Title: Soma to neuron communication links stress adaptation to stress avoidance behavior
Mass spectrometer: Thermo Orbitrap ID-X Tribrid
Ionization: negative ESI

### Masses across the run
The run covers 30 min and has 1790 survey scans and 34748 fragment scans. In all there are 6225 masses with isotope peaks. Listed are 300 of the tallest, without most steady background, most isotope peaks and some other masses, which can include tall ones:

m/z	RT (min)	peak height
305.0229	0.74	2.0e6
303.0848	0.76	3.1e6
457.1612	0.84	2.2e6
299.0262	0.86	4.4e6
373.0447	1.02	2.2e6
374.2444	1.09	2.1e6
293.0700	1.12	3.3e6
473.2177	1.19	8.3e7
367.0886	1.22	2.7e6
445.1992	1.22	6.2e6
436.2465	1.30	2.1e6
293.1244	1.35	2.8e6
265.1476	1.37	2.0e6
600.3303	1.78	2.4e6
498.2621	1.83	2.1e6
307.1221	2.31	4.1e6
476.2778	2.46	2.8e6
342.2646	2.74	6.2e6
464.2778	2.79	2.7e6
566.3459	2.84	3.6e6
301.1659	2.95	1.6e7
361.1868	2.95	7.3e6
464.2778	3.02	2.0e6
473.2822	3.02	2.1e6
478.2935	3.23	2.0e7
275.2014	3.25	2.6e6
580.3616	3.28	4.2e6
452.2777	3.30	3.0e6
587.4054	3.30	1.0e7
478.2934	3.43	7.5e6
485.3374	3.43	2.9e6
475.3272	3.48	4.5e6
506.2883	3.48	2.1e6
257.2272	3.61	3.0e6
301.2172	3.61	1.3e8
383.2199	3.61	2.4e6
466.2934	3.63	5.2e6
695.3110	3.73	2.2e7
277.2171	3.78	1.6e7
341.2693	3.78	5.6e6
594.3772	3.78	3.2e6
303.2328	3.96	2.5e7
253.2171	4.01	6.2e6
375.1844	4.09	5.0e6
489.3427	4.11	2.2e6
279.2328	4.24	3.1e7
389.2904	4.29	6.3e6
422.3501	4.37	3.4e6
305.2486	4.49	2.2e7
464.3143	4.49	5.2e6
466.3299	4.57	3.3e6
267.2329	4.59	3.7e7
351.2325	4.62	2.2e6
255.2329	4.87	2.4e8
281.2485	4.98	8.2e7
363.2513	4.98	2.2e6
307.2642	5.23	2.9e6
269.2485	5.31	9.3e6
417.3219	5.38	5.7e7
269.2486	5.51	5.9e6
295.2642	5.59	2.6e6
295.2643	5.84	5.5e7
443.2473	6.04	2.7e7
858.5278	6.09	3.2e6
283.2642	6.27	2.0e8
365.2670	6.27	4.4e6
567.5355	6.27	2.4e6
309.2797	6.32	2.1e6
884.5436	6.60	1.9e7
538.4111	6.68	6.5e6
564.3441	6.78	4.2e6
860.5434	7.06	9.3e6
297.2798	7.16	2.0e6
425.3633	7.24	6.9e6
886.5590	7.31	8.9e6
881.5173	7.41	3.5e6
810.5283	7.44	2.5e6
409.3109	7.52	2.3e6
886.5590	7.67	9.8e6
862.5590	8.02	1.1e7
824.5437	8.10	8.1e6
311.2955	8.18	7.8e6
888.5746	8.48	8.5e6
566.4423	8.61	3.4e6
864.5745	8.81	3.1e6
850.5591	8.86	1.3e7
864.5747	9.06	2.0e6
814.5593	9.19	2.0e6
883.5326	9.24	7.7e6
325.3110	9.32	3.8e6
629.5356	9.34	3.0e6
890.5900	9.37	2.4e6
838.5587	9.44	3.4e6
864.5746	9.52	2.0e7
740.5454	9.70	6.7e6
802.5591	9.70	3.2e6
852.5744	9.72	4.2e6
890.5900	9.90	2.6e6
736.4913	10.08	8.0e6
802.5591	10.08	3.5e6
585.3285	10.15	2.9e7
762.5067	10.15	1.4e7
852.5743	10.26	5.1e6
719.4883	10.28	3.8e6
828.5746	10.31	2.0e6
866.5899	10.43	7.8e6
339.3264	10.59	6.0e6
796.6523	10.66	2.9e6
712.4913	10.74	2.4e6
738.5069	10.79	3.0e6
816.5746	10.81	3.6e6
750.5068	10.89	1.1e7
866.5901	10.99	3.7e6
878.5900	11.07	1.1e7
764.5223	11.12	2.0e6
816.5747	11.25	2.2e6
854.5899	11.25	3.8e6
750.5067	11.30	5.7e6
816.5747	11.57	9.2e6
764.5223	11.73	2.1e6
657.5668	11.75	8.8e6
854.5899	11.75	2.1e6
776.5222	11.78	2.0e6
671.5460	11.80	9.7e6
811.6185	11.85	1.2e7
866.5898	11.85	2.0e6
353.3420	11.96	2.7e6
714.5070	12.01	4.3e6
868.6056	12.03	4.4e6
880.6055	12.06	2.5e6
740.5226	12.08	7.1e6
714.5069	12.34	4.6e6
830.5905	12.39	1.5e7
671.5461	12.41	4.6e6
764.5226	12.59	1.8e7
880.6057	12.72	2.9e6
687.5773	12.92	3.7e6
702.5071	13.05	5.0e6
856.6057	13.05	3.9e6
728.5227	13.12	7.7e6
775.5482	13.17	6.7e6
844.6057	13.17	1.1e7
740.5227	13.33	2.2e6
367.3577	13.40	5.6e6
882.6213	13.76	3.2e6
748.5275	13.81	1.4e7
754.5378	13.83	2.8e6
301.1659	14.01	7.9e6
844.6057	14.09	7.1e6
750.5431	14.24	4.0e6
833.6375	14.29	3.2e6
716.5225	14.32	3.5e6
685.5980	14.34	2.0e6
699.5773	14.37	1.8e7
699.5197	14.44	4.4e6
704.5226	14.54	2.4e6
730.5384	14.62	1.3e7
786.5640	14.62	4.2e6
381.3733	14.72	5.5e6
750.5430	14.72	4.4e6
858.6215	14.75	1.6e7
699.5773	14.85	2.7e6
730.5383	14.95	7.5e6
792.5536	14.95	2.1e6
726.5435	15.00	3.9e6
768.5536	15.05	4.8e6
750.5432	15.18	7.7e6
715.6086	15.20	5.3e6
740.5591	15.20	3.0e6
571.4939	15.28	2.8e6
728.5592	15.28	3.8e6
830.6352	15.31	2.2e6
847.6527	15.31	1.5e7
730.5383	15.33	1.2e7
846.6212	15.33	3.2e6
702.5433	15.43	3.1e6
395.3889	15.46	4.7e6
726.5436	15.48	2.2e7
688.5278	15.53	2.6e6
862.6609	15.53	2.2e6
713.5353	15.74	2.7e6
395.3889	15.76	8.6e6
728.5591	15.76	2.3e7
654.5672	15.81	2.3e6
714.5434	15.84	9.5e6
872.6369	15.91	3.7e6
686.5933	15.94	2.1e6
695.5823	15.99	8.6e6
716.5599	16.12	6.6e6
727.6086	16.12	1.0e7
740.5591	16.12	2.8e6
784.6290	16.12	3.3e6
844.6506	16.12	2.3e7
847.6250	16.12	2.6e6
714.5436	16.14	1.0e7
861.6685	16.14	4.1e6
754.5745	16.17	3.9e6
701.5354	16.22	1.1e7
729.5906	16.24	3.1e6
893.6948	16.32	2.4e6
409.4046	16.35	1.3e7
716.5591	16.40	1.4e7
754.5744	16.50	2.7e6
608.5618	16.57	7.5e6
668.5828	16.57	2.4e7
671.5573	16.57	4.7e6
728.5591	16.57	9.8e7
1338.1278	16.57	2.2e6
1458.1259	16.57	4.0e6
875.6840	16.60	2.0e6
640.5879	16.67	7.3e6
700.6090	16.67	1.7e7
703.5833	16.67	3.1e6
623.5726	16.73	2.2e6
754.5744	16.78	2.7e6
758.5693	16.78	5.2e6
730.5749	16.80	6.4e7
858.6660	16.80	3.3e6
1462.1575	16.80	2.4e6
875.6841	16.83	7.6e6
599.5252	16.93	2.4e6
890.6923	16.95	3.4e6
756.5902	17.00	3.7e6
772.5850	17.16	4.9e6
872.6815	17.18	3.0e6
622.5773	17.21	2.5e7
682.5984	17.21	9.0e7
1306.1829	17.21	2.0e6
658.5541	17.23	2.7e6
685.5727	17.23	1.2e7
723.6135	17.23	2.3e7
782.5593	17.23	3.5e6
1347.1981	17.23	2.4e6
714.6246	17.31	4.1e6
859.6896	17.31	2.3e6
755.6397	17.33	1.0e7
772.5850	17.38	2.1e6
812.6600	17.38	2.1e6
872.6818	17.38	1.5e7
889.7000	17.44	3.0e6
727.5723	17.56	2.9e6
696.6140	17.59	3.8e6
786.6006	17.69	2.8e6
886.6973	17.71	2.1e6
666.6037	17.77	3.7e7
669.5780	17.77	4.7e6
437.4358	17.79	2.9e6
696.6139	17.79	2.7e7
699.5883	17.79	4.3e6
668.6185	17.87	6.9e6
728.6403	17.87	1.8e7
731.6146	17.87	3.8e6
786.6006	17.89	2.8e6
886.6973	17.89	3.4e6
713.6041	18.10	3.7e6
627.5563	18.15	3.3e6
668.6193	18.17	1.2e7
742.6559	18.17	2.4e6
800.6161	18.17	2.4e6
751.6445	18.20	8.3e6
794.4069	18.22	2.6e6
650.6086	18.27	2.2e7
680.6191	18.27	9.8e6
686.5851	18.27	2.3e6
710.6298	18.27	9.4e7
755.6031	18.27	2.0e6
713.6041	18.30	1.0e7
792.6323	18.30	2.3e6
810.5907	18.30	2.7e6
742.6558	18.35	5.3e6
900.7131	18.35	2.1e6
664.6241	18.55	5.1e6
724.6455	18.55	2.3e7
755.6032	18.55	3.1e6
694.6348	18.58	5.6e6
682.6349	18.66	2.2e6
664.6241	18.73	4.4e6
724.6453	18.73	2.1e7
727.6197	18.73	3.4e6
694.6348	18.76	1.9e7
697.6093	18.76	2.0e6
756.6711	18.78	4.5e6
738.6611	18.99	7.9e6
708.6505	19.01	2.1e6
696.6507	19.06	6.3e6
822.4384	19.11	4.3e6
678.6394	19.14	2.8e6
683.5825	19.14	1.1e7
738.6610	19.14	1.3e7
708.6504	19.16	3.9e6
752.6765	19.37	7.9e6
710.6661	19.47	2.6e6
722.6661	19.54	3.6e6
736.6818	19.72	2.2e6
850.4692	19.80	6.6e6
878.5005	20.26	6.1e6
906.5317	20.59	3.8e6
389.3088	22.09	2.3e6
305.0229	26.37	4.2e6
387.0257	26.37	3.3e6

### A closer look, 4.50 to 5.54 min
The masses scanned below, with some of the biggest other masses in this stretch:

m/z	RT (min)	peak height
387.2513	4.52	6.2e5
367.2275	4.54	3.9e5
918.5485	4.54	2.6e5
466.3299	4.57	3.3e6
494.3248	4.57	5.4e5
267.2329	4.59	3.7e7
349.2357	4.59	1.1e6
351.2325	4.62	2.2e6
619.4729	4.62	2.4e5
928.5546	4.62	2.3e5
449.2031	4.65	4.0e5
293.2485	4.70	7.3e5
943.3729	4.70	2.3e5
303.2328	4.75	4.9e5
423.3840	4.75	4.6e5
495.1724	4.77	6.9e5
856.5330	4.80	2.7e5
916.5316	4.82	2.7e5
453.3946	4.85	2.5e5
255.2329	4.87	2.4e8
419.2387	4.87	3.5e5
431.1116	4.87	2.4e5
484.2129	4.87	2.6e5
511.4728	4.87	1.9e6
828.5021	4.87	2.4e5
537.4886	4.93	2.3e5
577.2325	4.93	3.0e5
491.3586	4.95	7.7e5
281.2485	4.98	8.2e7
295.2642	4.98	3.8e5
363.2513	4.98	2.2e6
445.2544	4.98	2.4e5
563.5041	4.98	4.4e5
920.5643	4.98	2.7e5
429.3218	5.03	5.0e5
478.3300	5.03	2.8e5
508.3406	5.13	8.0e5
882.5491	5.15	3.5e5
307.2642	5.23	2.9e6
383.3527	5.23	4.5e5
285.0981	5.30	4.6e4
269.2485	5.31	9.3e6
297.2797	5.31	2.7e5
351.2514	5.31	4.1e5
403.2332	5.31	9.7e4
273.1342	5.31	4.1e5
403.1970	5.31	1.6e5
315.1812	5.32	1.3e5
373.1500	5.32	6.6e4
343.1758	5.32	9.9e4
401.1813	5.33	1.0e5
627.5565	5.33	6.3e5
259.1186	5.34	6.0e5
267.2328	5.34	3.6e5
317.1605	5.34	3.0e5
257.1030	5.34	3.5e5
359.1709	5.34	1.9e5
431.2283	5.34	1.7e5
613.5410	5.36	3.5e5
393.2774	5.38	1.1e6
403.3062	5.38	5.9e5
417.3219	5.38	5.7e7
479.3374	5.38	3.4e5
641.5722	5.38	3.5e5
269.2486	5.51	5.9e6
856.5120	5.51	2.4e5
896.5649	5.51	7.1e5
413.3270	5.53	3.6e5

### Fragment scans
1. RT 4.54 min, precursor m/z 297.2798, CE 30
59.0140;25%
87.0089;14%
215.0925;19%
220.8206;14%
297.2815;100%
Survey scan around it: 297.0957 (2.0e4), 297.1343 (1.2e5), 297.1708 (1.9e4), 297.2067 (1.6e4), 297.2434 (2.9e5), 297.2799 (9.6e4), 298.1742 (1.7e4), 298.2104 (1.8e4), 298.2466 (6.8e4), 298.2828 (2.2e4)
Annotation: Best ion formula, uncertain: C19H37O2-. This scan alone may not settle the call. The spectrum may be mixed.

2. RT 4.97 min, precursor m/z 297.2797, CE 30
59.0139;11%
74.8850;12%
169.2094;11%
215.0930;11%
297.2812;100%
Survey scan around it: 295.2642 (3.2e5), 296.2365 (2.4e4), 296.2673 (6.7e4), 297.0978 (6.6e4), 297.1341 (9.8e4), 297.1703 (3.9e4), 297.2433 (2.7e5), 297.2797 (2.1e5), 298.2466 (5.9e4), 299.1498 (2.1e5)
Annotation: Best ion formula, uncertain: C19H37O2-. This scan alone may not settle the call. The spectrum may be mixed.

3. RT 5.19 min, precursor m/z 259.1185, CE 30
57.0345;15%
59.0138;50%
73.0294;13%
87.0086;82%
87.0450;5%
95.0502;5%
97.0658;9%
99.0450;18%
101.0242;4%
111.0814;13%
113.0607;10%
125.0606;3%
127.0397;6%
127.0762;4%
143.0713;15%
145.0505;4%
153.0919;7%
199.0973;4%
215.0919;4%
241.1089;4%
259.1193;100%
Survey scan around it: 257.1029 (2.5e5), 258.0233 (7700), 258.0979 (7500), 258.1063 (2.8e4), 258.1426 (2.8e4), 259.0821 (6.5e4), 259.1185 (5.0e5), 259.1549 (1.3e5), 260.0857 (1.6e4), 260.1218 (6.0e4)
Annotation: Composition C12H19O6-; not identified further.
Peak assignments: 57.0345 = C3H5O-; 59.0138 = C2H3O2-; 73.0294 = C3H5O2-; 87.0086 = C3H3O3-; 87.0450 = C4H7O2-; 95.0502 = C6H7O-; 97.0658 = C6H9O-; 99.0450 = C5H7O2-; 101.0242 = C4H5O3-; 111.0814 = C7H11O-; 113.0607 = C6H9O2-; 125.0606 = C7H9O2-; 127.0397 = C6H7O3-; 127.0762 = C7H11O2-; 143.0713 = C7H11O3-; 145.0505 = C6H9O4-; 153.0919 = C9H13O2-; 199.0973 = C10H15O4- (loss of C2H4O2); 215.0919 = C10H15O5- (loss of C2H4O); 241.1089 = C12H17O5- (loss of H2O); 259.1193 = C12H19O6- precursor

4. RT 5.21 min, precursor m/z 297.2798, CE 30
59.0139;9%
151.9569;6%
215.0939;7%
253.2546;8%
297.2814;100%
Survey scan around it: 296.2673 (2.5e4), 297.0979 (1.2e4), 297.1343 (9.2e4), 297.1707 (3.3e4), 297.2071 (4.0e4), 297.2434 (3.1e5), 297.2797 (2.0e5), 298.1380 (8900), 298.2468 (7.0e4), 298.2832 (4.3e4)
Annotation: Composition C19H37O2-; not identified further.
Peak assignments: 59.0139 = C2H3O2-; 253.2546 = C17H33O- (loss of C2H4O); 297.2814 = C19H37O2- precursor

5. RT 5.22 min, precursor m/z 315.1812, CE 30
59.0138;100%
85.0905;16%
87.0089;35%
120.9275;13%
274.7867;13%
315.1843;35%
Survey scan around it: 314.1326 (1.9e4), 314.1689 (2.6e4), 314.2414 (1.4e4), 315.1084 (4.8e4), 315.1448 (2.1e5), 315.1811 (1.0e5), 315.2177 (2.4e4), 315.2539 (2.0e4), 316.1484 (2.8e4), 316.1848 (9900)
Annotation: Best ion formula, uncertain: C16H27O6-. The spectrum may be mixed.
Peak assignments: 59.0138 = C2H3O2-; 87.0089 = C3H3O3-; 315.1843 = C16H27O6- precursor

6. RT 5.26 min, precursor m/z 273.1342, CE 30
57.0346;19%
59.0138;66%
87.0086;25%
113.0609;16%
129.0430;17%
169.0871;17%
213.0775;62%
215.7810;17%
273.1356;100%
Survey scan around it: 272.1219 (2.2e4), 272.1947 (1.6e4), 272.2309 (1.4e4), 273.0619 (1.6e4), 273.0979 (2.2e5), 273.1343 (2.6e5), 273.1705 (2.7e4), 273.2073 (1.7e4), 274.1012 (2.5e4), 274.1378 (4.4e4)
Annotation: Composition C13H21O6-; not identified further.
Peak assignments: 57.0346 = C3H5O-; 59.0138 = C2H3O2-; 87.0086 = C3H3O3-; 113.0609 = C6H9O2-; 169.0871 = C9H13O3-; 213.0775 = C10H13O5- (loss of C3H8O); 273.1356 = C13H21O6- precursor

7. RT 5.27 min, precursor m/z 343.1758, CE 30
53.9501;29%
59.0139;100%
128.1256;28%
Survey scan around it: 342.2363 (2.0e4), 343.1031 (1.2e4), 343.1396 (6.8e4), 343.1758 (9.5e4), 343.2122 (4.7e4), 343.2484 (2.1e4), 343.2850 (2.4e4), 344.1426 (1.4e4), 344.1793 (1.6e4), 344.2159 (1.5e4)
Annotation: Composition C17H27O7-; not identified further.
Peak assignments: 59.0139 = C2H3O2-

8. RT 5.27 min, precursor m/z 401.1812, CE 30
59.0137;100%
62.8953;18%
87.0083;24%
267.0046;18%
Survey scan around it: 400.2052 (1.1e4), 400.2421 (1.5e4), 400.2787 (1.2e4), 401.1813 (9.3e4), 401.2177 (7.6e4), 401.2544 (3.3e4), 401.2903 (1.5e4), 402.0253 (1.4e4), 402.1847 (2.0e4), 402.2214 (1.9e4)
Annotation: Composition C19H29O9-; not identified further.
Peak assignments: 59.0137 = C2H3O2-; 87.0083 = C3H3O3-

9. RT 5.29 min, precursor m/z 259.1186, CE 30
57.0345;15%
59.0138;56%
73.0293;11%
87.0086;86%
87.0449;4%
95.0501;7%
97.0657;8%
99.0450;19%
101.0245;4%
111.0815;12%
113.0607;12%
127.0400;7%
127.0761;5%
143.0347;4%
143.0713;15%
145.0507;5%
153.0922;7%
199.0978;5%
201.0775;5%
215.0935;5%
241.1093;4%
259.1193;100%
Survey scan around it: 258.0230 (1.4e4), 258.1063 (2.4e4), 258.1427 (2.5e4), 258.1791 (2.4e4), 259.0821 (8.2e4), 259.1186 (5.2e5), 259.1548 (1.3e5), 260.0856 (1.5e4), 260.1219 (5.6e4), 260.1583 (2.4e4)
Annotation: Composition C12H19O6-; not identified further.
Peak assignments: 57.0345 = C3H5O-; 59.0138 = C2H3O2-; 73.0293 = C3H5O2-; 87.0086 = C3H3O3-; 87.0449 = C4H7O2-; 95.0501 = C6H7O-; 97.0657 = C6H9O-; 99.0450 = C5H7O2-; 101.0245 = C4H5O3-; 111.0815 = C7H11O-; 113.0607 = C6H9O2-; 127.0400 = C6H7O3-; 127.0761 = C7H11O2-; 143.0347 = C6H7O4-; 143.0713 = C7H11O3-; 145.0507 = C6H9O4-; 153.0922 = C9H13O2-; 199.0978 = C10H15O4- (loss of C2H4O2); 201.0775 = C9H13O5- (loss of C3H6O); 259.1193 = C12H19O6- precursor

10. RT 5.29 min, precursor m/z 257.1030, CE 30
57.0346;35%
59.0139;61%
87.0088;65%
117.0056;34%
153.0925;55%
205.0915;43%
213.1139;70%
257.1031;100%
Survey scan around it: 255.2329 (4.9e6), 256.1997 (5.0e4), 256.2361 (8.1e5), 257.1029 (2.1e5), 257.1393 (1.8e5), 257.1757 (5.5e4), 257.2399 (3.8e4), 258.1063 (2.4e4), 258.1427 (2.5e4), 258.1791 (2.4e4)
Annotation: Composition C12H17O6-; not identified further.
Peak assignments: 57.0346 = C3H5O-; 59.0139 = C2H3O2-; 87.0088 = C3H3O3-; 153.0925 = C9H13O2-; 213.1139 = C11H17O4- (loss of CO2); 257.1031 = C12H17O6- precursor

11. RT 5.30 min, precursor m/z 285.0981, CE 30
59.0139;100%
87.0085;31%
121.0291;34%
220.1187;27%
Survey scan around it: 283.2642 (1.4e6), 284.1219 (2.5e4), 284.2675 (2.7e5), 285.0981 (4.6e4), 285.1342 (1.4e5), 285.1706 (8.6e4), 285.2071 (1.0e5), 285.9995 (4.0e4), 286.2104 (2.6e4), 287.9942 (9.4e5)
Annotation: Composition C13H17O7-; not identified further. This scan alone may not settle the call. The spectrum may be mixed.
Peak assignments: 59.0139 = C2H3O2-; 87.0085 = C3H3O3-; 121.0291 = C7H5O2-

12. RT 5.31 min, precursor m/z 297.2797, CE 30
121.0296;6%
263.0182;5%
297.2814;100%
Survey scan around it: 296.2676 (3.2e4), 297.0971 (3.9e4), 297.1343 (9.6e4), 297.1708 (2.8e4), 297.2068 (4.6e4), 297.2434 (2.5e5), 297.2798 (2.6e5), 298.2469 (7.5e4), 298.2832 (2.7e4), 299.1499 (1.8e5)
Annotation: Best ion formula, uncertain: C19H37O2-. This scan alone may not settle the call. The spectrum may be mixed.

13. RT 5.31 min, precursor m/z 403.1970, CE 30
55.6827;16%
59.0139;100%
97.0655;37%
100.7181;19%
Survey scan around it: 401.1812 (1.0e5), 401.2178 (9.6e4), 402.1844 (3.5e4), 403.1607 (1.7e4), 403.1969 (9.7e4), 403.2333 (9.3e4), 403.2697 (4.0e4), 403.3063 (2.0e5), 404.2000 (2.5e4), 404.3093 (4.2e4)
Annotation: Composition C19H31O9-; not identified further. This scan alone may not settle the call. The spectrum may be mixed.
Peak assignments: 59.0139 = C2H3O2-; 97.0655 = C6H9O-

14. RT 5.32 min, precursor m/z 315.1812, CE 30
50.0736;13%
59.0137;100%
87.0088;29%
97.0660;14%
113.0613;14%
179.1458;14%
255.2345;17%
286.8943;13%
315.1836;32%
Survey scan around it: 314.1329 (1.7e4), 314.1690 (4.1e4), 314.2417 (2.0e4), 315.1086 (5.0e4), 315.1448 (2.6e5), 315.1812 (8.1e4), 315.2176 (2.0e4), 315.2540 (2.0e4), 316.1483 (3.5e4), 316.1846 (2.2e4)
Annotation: Best ion formula, uncertain: C16H27O6-. The spectrum may be mixed.
Peak assignments: 59.0137 = C2H3O2-; 87.0088 = C3H3O3-; 97.0660 = C6H9O-; 113.0613 = C6H9O2-; 315.1836 = C16H27O6- precursor

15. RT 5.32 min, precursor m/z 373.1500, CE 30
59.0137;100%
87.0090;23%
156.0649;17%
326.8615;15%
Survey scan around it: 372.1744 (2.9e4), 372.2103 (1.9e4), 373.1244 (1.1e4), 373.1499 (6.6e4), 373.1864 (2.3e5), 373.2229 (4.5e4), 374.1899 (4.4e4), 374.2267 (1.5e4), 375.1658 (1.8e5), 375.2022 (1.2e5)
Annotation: Best ion formula, uncertain: C17H25O9-. The spectrum may be mixed.
Peak assignments: 59.0137 = C2H3O2-; 87.0090 = C3H3O3-

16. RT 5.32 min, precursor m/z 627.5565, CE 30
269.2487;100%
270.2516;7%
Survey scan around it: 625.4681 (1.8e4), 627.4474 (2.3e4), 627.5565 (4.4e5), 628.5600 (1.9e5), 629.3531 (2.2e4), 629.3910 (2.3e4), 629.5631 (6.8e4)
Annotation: Best ion formula, uncertain: C38H75O6-. This scan alone may not settle the call.
Peak assignments: 269.2487 = C17H33O2-

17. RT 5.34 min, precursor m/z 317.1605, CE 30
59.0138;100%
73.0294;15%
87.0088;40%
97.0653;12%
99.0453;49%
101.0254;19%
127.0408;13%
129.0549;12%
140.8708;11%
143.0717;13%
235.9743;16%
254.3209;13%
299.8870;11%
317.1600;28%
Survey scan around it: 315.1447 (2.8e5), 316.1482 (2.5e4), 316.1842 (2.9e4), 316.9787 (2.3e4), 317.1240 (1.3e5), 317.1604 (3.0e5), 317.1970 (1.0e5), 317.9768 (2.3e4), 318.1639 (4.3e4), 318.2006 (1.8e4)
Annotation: Composition C15H25O7-; not identified further.
Peak assignments: 59.0138 = C2H3O2-; 73.0294 = C3H5O2-; 87.0088 = C3H3O3-; 97.0653 = C6H9O-; 99.0453 = C5H7O2-; 101.0254 = C4H5O3-; 127.0408 = C6H7O3-; 129.0549 = C6H9O3-; 143.0717 = C7H11O3-; 317.1600 = C15H25O7- precursor

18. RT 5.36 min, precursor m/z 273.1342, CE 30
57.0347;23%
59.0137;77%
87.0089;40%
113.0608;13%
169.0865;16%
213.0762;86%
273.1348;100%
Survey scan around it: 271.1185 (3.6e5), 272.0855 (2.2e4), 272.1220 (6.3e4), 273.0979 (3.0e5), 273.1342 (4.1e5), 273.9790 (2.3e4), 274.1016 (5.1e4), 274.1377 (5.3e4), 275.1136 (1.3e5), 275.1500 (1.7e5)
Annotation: Composition C13H21O6-; not identified further.
Peak assignments: 57.0347 = C3H5O-; 59.0137 = C2H3O2-; 87.0089 = C3H3O3-; 113.0608 = C6H9O2-; 169.0865 = C9H13O3-; 213.0762 = C10H13O5- (loss of C3H8O); 273.1348 = C13H21O6- precursor

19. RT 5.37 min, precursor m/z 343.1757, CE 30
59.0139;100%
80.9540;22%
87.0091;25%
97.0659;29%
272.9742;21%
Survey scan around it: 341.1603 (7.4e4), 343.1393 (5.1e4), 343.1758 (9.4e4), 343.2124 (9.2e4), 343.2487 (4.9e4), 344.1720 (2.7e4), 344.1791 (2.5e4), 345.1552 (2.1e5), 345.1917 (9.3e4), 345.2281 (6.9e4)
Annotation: Composition C17H27O7-; not identified further.
Peak assignments: 59.0139 = C2H3O2-; 87.0091 = C3H3O3-; 97.0659 = C6H9O-

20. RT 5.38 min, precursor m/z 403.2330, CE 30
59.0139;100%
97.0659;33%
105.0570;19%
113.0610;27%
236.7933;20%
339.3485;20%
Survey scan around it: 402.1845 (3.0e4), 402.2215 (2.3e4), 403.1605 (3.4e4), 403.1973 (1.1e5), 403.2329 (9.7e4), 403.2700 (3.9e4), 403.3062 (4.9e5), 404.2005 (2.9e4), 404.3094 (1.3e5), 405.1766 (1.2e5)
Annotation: Composition C20H35O8-; not identified further.
Peak assignments: 59.0139 = C2H3O2-; 97.0659 = C6H9O-; 113.0610 = C6H9O2-

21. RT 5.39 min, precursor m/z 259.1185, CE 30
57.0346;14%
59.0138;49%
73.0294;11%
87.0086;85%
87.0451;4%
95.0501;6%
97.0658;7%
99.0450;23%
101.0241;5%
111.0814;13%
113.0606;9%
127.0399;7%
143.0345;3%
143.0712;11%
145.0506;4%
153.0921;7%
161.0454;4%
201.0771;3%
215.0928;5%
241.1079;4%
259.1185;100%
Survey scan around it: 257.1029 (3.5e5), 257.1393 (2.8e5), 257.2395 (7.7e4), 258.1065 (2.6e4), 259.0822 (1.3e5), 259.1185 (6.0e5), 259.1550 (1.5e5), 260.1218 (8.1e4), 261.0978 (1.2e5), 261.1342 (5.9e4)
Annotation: Composition C12H19O6-; not identified further.
Peak assignments: 57.0346 = C3H5O-; 59.0138 = C2H3O2-; 73.0294 = C3H5O2-; 87.0086 = C3H3O3-; 87.0451 = C4H7O2-; 95.0501 = C6H7O-; 97.0658 = C6H9O-; 99.0450 = C5H7O2-; 101.0241 = C4H5O3-; 111.0814 = C7H11O-; 113.0606 = C6H9O2-; 127.0399 = C6H7O3-; 143.0345 = C6H7O4-; 143.0712 = C7H11O3-; 145.0506 = C6H9O4-; 153.0921 = C9H13O2-; 161.0454 = C6H9O5- (loss of C6H10O); 201.0771 = C9H13O5- (loss of C3H6O); 215.0928 = C10H15O5- (loss of C2H4O); 241.1079 = C12H17O5- (loss of H2O); 259.1185 = C12H19O6- precursor

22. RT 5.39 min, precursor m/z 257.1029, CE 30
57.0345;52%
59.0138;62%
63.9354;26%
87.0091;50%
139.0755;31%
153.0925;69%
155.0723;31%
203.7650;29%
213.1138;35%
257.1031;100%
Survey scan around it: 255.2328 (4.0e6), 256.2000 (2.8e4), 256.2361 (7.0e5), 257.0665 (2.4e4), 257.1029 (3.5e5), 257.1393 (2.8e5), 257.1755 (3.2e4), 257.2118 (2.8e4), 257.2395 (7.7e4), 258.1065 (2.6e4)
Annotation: Composition C12H17O6-; not identified further.
Peak assignments: 57.0345 = C3H5O-; 59.0138 = C2H3O2-; 87.0091 = C3H3O3-; 139.0755 = C8H11O2-; 153.0925 = C9H13O2-; 213.1138 = C11H17O4- (loss of CO2); 257.1031 = C12H17O6- precursor

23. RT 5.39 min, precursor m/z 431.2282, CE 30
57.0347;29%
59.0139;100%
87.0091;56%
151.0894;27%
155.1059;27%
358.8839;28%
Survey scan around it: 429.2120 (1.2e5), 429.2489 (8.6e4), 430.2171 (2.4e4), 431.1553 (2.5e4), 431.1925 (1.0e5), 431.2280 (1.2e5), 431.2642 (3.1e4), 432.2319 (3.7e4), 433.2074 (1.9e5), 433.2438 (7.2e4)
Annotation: Composition C21H35O9-; not identified further.
Peak assignments: 57.0347 = C3H5O-; 59.0139 = C2H3O2-; 87.0091 = C3H3O3-

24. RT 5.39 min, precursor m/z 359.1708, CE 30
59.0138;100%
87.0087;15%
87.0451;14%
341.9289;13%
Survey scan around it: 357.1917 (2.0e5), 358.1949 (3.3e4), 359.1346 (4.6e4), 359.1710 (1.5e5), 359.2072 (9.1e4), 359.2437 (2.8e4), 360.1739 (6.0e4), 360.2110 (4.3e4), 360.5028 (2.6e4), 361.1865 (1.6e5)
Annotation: Composition C17H27O8-; not identified further.
Peak assignments: 59.0138 = C2H3O2-; 87.0087 = C3H3O3-; 87.0451 = C4H7O2-

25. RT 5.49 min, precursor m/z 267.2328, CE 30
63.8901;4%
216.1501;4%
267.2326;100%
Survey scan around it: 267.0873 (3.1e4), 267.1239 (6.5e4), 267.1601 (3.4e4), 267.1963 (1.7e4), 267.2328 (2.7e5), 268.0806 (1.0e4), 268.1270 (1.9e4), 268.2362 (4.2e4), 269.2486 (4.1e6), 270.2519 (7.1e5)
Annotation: Composition C17H31O2-; not identified further. This scan alone may not settle the call.

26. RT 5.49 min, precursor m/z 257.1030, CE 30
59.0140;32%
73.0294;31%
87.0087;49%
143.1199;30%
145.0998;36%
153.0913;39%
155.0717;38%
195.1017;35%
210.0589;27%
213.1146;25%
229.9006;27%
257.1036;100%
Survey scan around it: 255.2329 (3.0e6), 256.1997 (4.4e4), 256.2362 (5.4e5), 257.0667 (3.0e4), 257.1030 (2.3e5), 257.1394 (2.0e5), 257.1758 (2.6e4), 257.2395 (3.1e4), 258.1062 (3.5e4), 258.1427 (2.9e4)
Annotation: Best ion formula, uncertain: C12H17O6-. The spectrum may be mixed.
Peak assignments: 59.0140 = C2H3O2-; 73.0294 = C3H5O2-; 87.0087 = C3H3O3-; 153.0913 = C9H13O2-; 155.0717 = C8H11O3-; 195.1017 = C11H15O3- (loss of CH2O3); 257.1036 = C12H17O6- precursor

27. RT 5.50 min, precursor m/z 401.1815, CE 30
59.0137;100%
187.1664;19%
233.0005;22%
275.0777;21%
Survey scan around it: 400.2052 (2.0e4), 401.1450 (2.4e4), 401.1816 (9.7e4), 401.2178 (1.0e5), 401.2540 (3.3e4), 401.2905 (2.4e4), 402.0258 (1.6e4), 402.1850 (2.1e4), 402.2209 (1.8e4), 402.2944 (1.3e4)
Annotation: Composition C19H29O9-; not identified further. This scan alone may not settle the call. The spectrum may be mixed.
Peak assignments: 59.0137 = C2H3O2-; 275.0777 = C11H15O8-

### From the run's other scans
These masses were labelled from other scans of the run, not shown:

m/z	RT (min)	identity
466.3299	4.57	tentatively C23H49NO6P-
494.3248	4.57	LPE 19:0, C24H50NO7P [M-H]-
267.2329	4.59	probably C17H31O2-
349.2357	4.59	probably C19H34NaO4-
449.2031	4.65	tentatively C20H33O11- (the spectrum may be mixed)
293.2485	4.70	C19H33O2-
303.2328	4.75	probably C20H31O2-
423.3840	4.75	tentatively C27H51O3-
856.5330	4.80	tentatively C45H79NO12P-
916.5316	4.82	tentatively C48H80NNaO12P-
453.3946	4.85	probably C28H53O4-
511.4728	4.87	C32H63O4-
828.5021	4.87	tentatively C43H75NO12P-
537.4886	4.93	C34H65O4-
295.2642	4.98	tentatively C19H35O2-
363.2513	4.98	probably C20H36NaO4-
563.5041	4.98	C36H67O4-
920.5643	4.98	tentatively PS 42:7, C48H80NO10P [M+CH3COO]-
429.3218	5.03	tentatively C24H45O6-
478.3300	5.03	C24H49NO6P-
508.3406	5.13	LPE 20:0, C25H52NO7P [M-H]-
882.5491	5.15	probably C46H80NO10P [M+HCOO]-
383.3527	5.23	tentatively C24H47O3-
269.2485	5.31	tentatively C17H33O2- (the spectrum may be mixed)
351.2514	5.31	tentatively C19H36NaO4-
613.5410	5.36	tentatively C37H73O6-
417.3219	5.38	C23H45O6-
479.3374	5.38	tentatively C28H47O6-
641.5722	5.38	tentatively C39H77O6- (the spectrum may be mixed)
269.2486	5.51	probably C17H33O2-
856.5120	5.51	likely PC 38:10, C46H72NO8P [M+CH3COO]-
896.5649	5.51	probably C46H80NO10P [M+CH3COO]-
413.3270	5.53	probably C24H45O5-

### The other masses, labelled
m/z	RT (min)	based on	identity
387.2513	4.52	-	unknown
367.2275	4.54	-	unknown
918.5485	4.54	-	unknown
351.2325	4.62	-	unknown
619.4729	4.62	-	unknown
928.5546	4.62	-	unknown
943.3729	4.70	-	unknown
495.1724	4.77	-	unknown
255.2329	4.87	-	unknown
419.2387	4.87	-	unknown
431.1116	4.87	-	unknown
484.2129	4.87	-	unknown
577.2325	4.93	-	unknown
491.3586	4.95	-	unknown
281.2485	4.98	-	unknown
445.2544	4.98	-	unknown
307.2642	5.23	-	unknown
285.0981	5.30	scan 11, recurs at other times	probably C13H17O7- (the spectrum may be mixed) (perhaps background, or a peak's tail)
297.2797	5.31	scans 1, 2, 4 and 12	tentatively C19H37O2- (the spectrum may be mixed)
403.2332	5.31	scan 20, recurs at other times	C20H35O8- (perhaps background, or a peak's tail)
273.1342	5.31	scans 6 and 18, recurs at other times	C13H21O6- (perhaps background, or a peak's tail)
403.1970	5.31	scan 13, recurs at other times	probably C19H31O9- (the spectrum may be mixed) (perhaps background, or a peak's tail)
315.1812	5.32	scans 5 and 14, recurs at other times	tentatively C16H27O6- (the spectrum may be mixed) (perhaps background, or a peak's tail)
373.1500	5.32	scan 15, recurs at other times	tentatively C17H25O9- (the spectrum may be mixed) (perhaps background, or a peak's tail)
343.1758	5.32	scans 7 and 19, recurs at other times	C17H27O7- (perhaps background, or a peak's tail)
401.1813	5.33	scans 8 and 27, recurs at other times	C19H29O9- (perhaps background, or a peak's tail)
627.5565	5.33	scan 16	tentatively C38H75O6-
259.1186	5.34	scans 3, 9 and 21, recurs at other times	C12H19O6- (perhaps background, or a peak's tail)
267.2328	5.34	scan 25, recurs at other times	probably C17H31O2- (perhaps background, or a peak's tail)
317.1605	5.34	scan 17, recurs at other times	C15H25O7- (perhaps background, or a peak's tail)
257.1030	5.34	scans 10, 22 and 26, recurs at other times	C12H17O6- (perhaps background, or a peak's tail)
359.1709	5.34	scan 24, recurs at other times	C17H27O8- (perhaps background, or a peak's tail)
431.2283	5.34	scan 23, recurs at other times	C21H35O9- (perhaps background, or a peak's tail)
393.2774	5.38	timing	probably [M+Cl]- of the molecule that gives 417.3219 (C21H42O4)
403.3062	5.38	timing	probably [M+HCOO]- of the molecule that gives 417.3219 (C21H42O4)

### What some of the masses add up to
- At 5.38 min, 3 masses probably come from one molecule, C21H42O4: 417.3219 [M+CH3COO]-, 403.3062 [M+HCOO]- and 393.2774 [M+Cl]-.